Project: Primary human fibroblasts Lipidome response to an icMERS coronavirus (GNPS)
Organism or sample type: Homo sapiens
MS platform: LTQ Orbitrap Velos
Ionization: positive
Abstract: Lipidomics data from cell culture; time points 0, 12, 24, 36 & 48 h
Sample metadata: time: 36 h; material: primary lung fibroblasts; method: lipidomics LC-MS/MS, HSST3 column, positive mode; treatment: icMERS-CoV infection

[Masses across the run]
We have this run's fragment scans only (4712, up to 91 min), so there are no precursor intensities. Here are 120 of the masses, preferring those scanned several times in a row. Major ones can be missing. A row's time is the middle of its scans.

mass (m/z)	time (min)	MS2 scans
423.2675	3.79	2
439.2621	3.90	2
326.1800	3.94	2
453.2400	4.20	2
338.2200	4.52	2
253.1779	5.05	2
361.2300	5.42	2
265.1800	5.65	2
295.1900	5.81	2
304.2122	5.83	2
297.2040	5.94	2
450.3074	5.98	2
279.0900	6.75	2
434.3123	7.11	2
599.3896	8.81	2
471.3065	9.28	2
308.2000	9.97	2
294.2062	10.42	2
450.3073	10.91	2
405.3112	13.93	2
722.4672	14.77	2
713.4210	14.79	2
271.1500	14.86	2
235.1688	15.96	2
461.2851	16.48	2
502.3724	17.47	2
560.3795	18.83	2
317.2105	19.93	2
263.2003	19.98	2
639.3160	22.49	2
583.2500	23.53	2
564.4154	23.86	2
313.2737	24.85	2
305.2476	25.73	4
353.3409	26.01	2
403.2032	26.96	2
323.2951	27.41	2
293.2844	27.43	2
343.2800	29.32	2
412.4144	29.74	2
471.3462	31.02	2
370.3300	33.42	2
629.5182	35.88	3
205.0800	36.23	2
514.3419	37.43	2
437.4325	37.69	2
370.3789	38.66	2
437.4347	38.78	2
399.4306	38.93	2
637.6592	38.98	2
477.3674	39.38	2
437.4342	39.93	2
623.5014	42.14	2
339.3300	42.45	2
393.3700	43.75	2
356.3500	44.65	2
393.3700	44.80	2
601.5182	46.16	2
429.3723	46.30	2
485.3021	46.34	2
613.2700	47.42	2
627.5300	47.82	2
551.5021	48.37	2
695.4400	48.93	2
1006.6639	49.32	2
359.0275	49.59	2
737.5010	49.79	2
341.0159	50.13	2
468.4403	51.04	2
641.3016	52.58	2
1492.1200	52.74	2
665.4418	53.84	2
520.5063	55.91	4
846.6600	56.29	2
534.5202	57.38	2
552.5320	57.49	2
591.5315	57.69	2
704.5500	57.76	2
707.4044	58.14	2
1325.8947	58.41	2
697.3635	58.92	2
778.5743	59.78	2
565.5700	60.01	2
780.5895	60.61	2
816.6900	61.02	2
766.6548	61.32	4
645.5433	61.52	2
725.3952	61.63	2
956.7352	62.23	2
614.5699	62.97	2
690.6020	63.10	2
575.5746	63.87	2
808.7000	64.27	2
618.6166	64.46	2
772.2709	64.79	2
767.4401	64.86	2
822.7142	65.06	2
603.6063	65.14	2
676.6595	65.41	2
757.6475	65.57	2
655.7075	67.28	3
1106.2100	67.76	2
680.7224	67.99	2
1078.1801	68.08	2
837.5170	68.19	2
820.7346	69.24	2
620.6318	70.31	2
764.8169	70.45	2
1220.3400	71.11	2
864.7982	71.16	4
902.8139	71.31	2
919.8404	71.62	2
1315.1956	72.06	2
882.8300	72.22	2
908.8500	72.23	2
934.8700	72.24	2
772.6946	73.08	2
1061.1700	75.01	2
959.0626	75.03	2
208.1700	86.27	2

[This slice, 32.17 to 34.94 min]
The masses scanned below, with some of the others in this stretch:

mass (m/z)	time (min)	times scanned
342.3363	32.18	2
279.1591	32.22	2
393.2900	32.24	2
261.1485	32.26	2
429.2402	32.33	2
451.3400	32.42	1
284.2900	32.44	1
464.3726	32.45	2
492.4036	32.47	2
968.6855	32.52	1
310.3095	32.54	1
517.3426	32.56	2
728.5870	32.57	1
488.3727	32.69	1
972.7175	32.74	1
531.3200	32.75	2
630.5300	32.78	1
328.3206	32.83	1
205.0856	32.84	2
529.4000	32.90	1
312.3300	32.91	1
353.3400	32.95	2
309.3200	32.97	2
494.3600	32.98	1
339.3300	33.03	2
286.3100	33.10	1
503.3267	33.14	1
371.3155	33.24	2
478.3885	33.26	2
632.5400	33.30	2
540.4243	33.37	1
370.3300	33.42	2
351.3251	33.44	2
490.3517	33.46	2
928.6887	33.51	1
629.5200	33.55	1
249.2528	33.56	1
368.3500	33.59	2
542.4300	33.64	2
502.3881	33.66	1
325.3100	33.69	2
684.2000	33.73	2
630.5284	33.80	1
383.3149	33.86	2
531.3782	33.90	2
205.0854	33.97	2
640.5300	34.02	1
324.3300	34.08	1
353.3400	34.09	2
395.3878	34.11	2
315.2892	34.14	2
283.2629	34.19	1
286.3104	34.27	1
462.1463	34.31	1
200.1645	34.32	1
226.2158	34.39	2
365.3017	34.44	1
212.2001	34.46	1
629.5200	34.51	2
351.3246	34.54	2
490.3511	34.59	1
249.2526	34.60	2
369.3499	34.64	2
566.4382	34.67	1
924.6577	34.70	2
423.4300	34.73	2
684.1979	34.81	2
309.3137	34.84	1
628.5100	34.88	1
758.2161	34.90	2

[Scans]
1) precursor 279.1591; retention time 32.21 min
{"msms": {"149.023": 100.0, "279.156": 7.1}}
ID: Tentatively Dibutyl phthalate, CCCCOC(=O)c1ccccc1C(=O)OCCCC or a related isomer (C16H22O4, [M+H]+). Confidence 0.52.
Peaks:
- 149.023 C8H5O3+
- 279.156 precursor

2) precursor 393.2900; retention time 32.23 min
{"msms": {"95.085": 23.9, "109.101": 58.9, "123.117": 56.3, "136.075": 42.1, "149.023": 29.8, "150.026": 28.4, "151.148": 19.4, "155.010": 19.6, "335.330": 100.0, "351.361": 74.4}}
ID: Fragments with one fitting formula: 151.148 C11H19+, 123.117 C9H15+, 109.101 C8H13+, 95.085 C7H11+. No confident formula. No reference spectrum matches.

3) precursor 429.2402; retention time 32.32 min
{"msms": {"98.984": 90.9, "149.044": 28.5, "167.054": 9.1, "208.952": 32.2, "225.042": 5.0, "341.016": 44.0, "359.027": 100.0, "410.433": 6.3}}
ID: Reads as siloxane background ion. Confidence 0.95.

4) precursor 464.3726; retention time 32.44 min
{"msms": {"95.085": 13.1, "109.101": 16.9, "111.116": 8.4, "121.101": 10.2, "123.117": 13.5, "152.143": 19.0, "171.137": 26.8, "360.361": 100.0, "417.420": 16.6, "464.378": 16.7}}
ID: Best ion formula, uncertain: C28H50NO4+. This scan alone may not settle the call. Confidence 0.78.
Peaks:
- 95.085 C7H11+
- 109.101 C8H13+
- 111.116 C8H15+
- 121.101 C9H13+
- 123.117 C9H15+
- 152.143 C10H18N+
- 171.137 C10H19O2+
- 360.361 C25H46N+

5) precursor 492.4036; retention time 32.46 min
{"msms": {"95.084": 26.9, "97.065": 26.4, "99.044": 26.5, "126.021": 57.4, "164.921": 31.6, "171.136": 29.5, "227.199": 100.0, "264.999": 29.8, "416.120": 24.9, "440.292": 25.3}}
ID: Best ion formula, uncertain: C30H54NO4+. This scan alone may not settle the call.

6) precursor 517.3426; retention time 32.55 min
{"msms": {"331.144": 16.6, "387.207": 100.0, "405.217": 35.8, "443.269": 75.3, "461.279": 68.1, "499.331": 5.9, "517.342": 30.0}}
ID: Mass differences fit C4H8 to 461.279. Formula candidates: C33H45N2O3+, score 0.39. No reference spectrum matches.

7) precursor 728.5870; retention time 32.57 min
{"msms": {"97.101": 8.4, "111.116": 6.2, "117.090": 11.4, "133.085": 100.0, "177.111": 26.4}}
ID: Likely formula C38H78O11 ([M+NH4]+, ion C38H82NO11+). Confidence 0.95. Likely class: Organooxygen compounds.
Peaks:
- 97.101 C7H13+
- 111.116 C8H15+
- 117.090 C6H13O2+
Ranked candidates for C38H78O11 [M+NH4]+:
- CCCCCCCCCCCCCCCCCCOCCOCCOCCOCCOCCOCCOCCOCCOCCOCCO: 61%
- other: 39%

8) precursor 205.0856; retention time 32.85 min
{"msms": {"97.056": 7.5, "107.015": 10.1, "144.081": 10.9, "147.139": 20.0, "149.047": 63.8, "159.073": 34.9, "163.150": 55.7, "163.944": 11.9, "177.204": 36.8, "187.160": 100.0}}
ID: The ion is C12H13O3+. This scan alone may not settle the call. Much of the strong signal is not assigned to this ion.

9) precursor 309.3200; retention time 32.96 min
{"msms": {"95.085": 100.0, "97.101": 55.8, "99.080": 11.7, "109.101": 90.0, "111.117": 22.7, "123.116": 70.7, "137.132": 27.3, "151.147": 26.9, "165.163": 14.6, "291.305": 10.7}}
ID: Fragments with one fitting formula: 109.101 C8H13+, 97.101 C7H13+, 95.085 C7H11+. No confident formula. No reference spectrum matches.

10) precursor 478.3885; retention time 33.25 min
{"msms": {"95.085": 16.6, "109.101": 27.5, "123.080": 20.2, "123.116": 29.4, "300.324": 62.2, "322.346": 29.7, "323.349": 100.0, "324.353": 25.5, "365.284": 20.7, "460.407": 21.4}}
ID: Best ion formula, uncertain: C29H52NO4+. Confidence 0.63.
Peaks:
- 95.085 C7H11+
- 109.101 C8H13+
- 123.080 C8H11O+
- 123.116 C9H15+
- 300.324 C19H42NO+
- 322.346 C22H44N+
- 365.284 C26H37O+

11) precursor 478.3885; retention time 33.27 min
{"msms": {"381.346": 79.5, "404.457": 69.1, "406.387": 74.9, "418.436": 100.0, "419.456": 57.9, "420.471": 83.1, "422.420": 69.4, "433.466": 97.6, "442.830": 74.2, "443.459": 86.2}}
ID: Best ion formula, uncertain: C29H52NO4+. This scan alone may not settle the call.

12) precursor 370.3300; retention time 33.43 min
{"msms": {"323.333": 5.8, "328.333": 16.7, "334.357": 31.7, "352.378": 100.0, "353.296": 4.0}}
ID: Best ion formula, uncertain: C22H44NO3+. This scan alone may not settle the call. Much of the strong signal is not assigned to this ion.

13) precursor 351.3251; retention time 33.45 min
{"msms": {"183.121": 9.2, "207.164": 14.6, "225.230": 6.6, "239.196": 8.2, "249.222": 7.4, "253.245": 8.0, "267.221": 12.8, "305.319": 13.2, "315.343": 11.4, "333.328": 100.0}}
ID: The ion is C23H43O2+. This scan alone may not settle the call. Much of the strong signal is not assigned to this ion.

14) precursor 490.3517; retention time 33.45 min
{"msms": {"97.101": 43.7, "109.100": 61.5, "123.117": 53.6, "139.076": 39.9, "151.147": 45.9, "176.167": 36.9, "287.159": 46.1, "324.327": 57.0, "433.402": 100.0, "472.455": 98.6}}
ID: Best ion formula, uncertain: C29H48NO5+. This scan alone may not settle the call.

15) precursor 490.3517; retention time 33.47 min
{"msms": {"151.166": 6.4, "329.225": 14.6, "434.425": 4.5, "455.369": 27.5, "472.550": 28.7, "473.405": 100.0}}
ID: Best ion formula, uncertain: C29H48NO5+. This scan alone may not settle the call. Much of the strong signal is not assigned to this ion.

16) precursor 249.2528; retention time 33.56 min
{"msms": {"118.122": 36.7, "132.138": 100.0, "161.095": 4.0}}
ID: Fragments with one fitting formula: 132.138 C7H18NO+, 118.122 C6H16NO+. No confident formula. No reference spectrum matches.

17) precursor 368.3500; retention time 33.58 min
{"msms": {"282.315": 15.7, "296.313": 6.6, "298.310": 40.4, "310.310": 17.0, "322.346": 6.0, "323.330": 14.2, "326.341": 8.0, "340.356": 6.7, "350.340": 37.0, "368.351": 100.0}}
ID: The ion is C23H46NO2+. This scan alone may not settle the call. Confidence 0.93.
Peaks:
- 282.315 C19H40N+
- 298.310 C19H40NO+
- 310.310 C20H40NO+
- 322.346 C22H44N+
- 323.330 C22H43O+
- 326.341 C21H44NO+
- 340.356 C22H46NO+
- 350.340 C23H44NO+
- 368.351 precursor

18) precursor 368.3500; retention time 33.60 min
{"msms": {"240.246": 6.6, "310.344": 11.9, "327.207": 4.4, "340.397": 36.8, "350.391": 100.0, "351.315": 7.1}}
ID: Best ion formula, uncertain: C23H46NO2+. This scan alone may not settle the call. Much of the strong signal is not assigned to this ion.

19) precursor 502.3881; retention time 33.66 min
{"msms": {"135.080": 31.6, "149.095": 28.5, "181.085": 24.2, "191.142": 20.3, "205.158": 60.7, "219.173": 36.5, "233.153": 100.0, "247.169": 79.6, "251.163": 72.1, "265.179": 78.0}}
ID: Formula candidates: C31H52NO4+, score 0.65; C28H56NO4S+, score 0.09. Under C31H52NO4+: assigned ions: 265.179 C16H25O3+, 251.163 C15H23O3+, 247.169 C16H23O2+, 233.153 C15H21O2+, 219.173 C15H23O+, 205.158 C14H21O+, 191.142 C13H19O+, 181.085 C10H13O3+, 149.095 C10H13O+, 135.080 C9H11O+. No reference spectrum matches.

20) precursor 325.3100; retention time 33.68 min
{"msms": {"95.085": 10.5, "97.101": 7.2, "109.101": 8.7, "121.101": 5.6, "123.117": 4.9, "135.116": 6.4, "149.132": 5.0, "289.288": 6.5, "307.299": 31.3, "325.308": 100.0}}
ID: Likely formula C21H40O2 ([M+H]+, ion C21H41O2+). Confidence 0.94. Likely class: Fatty Acyls.
Peaks:
- 95.085 C7H11+
- 97.101 C7H13+
- 109.101 C8H13+
- 121.101 C9H13+
- 123.117 C9H15+
- 135.116 C10H15+
- 149.132 C11H17+
- 289.288 C21H37+
- 307.299 C21H39O+
- 325.308 precursor

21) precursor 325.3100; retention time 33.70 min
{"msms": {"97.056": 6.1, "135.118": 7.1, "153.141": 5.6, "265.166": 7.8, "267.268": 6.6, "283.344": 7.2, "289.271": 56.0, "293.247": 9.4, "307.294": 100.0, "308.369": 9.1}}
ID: The ion is C21H41O2+. This scan alone may not settle the call. Much of the strong signal is not assigned to this ion.

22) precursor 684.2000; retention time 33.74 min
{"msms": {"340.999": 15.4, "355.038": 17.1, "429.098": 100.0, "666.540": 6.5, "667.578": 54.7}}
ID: Reads as siloxane background ion. This scan alone may not settle the call. Confidence 0.93.

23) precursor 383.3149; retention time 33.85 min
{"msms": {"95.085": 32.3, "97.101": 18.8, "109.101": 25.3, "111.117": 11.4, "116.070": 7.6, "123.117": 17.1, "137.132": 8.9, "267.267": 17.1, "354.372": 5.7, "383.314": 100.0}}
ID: Best ion formula, uncertain: C23H43O4+. Confidence 0.56.
Peaks:
- 95.085 C7H11+
- 97.101 C7H13+
- 109.101 C8H13+
- 111.117 C8H15+
- 123.117 C9H15+
- 137.132 C10H17+
- 267.267 C18H35O+
- 383.314 precursor

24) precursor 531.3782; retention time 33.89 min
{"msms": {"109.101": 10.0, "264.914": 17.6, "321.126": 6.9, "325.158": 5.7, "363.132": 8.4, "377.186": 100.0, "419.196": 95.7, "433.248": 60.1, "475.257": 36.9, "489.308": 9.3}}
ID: Fragments with one fitting formula: 109.101 C8H13+. No confident formula. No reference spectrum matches.

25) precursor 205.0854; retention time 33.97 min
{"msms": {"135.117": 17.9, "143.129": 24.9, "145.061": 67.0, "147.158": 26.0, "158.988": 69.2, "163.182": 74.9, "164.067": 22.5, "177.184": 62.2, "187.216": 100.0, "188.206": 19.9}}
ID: The ion is C12H13O3+. This scan alone may not settle the call. Much of the strong signal is not assigned to this ion.

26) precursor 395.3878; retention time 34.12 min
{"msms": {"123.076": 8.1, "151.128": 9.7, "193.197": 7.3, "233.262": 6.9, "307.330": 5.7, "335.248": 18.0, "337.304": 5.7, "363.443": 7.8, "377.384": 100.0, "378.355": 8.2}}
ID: The ion is C26H51O2+. This scan alone may not settle the call. Much of the strong signal is not assigned to this ion.

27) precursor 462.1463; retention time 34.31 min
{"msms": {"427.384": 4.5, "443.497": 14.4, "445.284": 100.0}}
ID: Best ion formula, uncertain: C22H30ClNNaO4S+. This scan alone may not settle the call. Much of the strong signal is not assigned to this ion.

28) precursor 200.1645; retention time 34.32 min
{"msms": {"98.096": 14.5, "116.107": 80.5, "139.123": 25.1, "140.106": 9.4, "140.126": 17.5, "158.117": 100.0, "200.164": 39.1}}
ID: Likely formula C11H21NO2 ([M+H]+, ion C11H22NO2+). Confidence 0.74.
Peaks:
- 98.096 C6H12N+
- 116.107 C6H14NO+
- 140.106 C8H14NO+
- 158.117 C8H16NO2+
- 200.164 precursor

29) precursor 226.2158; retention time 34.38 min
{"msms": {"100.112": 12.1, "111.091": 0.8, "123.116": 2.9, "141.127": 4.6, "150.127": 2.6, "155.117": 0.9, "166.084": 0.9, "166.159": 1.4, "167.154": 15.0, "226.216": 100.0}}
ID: Best ion formula, uncertain: C14H28NO+. The call may need more than this one scan. Confidence 0.69.
Peaks:
- 100.112 C6H14N+
- 123.116 C9H15+
- 141.127 C9H17O+
- 166.159 C11H20N+
- 226.216 precursor

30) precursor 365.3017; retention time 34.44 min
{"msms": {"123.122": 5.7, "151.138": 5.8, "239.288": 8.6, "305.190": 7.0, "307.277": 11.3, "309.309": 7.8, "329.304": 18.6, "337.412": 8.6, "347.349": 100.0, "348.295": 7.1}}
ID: Best ion formula, uncertain: C23H41O3+. This scan alone may not settle the call.

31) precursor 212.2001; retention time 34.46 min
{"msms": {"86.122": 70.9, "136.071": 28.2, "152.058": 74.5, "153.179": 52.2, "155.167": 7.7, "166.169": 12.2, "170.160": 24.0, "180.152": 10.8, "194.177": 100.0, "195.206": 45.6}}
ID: Best ion formula, uncertain: C13H26NO+. Much of the strong signal is not assigned to this ion.

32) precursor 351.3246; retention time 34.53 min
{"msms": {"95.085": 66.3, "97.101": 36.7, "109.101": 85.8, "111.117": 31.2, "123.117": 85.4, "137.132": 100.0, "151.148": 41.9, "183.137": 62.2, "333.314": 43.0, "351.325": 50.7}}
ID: The ion is C23H43O2+. This scan alone may not settle the call. Confidence 0.96.
Peaks:
- 95.085 C7H11+
- 97.101 C7H13+
- 109.101 C8H13+
- 111.117 C8H15+
- 123.117 C9H15+
- 137.132 C10H17+
- 151.148 C11H19+
- 183.137 C11H19O2+
- 333.314 C23H41O+
- 351.325 precursor

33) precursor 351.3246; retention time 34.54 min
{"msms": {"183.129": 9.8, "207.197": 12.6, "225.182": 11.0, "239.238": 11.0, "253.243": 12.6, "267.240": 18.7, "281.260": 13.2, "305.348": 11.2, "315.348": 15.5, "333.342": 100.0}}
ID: The ion is C23H43O2+. This scan alone may not settle the call. Much of the strong signal is not assigned to this ion.

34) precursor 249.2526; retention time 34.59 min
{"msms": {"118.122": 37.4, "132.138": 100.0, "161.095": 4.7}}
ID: Fragments with one fitting formula: 132.138 C7H18NO+, 118.122 C6H16NO+. No confident formula. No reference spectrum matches.

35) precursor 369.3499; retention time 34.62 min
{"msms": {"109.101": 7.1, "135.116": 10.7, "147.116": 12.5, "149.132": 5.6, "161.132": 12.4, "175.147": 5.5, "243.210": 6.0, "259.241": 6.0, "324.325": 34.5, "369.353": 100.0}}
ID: The ion is C27H45+. Confidence 0.99.
Peaks:
- 109.101 C8H13+
- 135.116 C10H15+
- 147.116 C11H15+
- 149.132 C11H17+
- 161.132 C12H17+
- 175.147 C13H19+
- 243.210 C18H27+
- 259.241 C19H31+
- 369.353 precursor

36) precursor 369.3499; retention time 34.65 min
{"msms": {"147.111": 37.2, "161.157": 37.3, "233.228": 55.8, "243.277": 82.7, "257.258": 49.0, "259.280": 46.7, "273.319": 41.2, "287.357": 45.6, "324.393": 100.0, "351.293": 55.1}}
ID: The ion is C27H45+. This scan alone may not settle the call. Much of the strong signal is not assigned to this ion.

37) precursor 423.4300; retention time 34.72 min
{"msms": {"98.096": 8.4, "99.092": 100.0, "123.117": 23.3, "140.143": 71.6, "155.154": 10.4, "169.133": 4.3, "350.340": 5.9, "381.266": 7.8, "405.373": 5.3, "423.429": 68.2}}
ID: Likely formula C27H54N2O ([M+H]+, ion C27H55N2O+). Confidence 0.82.
Peaks:
- 98.096 C6H12N+
- 99.092 C5H11N2+
- 123.117 C9H15+
- 140.143 C9H18N+
- 155.154 C9H19N2+
- 169.133 C9H17N2O+
- 350.340 C23H44NO+
- 423.429 precursor
Ranked candidates for C27H54N2O [M+H]+:
- N-(2,2,6,6-tetramethylpiperidin-4-yl)octadecanamide, CCCCCCCCCCCCCCCCCC(=O)NC1CC(C)(C)NC(C)(C)C1: 46%
- other: 54%

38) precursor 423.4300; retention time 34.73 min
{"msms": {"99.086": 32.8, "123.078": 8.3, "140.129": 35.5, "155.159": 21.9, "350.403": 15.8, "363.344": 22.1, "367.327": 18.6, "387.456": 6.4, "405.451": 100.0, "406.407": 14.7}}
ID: Best ion formula, uncertain: C27H55N2O+. This scan alone may not settle the call. Much of the strong signal is not assigned to this ion.

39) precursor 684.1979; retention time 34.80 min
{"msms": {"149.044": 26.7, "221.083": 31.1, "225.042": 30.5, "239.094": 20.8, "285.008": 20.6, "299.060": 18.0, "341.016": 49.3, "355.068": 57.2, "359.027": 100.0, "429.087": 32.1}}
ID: Reads as siloxane background ion. Confidence 0.95.

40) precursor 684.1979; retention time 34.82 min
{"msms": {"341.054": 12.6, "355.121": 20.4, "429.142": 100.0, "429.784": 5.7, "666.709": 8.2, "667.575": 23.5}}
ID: Reads as siloxane background ion. This scan alone may not settle the call. Confidence 0.93.

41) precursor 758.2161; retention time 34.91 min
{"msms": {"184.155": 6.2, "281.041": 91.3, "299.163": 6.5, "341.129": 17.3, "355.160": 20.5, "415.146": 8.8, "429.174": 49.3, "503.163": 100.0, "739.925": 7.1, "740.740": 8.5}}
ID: Reads as siloxane background ion. This scan alone may not settle the call. Confidence 0.93.

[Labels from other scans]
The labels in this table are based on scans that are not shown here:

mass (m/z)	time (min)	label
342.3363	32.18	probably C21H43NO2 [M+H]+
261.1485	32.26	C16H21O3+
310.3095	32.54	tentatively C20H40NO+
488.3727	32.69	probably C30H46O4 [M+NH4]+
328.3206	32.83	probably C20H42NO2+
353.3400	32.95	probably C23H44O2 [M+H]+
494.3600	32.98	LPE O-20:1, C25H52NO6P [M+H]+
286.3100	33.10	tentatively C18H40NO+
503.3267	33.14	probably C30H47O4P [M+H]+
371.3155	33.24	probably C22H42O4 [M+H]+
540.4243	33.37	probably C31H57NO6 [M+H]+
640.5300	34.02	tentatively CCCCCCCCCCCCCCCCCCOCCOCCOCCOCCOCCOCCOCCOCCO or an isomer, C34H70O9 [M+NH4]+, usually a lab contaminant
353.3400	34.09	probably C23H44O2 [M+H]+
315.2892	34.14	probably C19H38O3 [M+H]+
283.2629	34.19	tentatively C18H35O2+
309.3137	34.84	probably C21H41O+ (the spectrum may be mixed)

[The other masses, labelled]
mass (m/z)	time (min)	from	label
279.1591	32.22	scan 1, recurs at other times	tentatively Dibutyl phthalate or an isomer, C16H22O4 [M+H]+, usually a lab contaminant (perhaps background, or a peak's tail)
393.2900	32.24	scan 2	unassigned
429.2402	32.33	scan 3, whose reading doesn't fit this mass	unassigned
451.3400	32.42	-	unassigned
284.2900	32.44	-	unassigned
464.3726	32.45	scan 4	tentatively C28H50NO4+
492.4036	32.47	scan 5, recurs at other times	tentatively C30H54NO4+ (perhaps background, or a peak's tail)
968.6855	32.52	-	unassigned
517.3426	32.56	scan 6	unassigned
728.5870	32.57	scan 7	probably C38H78O11 [M+NH4]+
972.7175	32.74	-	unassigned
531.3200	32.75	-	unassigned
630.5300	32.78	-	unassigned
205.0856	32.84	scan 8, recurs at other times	probably C12H13O3+ (the spectrum may be mixed) (perhaps background, or a peak's tail)
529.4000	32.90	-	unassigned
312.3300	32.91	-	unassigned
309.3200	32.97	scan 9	unassigned
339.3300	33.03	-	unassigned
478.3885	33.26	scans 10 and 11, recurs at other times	tentatively C29H52NO4+ (perhaps background, or a peak's tail)
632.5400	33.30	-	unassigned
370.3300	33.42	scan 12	tentatively C22H44NO3+ (the spectrum may be mixed)
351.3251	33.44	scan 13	probably C23H43O2+ (the spectrum may be mixed)
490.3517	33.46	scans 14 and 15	tentatively C29H48NO5+
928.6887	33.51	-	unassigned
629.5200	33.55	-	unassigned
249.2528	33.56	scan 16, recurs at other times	unassigned (perhaps background, or a peak's tail)
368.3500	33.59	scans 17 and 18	probably C23H46NO2+
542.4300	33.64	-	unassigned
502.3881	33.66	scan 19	unassigned
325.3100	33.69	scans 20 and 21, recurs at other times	probably C21H40O2 [M+H]+ (perhaps background, or a peak's tail)
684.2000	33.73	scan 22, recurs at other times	probably a siloxane background ion (perhaps background, or a peak's tail)
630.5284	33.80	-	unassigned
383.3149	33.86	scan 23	tentatively C23H43O4+
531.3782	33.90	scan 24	unassigned
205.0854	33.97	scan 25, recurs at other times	probably C12H13O3+ (the spectrum may be mixed) (perhaps background, or a peak's tail)
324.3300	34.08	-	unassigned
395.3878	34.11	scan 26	probably C26H51O2+ (the spectrum may be mixed)
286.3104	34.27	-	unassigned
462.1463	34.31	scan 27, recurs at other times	tentatively C22H30ClNNaO4S+ (the spectrum may be mixed) (perhaps background, or a peak's tail)
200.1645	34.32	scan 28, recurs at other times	probably C11H21NO2 [M+H]+ (perhaps background, or a peak's tail)
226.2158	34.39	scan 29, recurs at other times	tentatively C14H28NO+ (perhaps background, or a peak's tail)
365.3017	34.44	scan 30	tentatively C23H41O3+
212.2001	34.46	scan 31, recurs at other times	tentatively C13H26NO+ (the spectrum may be mixed) (perhaps background, or a peak's tail)
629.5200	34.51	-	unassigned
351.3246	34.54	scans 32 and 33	probably C23H43O2+
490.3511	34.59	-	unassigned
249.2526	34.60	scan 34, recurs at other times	unassigned (perhaps background, or a peak's tail)
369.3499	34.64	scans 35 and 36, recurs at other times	C27H45+ (perhaps background, or a peak's tail)
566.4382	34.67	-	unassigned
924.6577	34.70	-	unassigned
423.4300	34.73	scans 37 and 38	probably C27H54N2O [M+H]+
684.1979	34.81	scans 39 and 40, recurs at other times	probably a siloxane background ion (perhaps background, or a peak's tail)
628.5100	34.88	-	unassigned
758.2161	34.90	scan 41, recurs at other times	probably a siloxane background ion (perhaps background, or a peak's tail)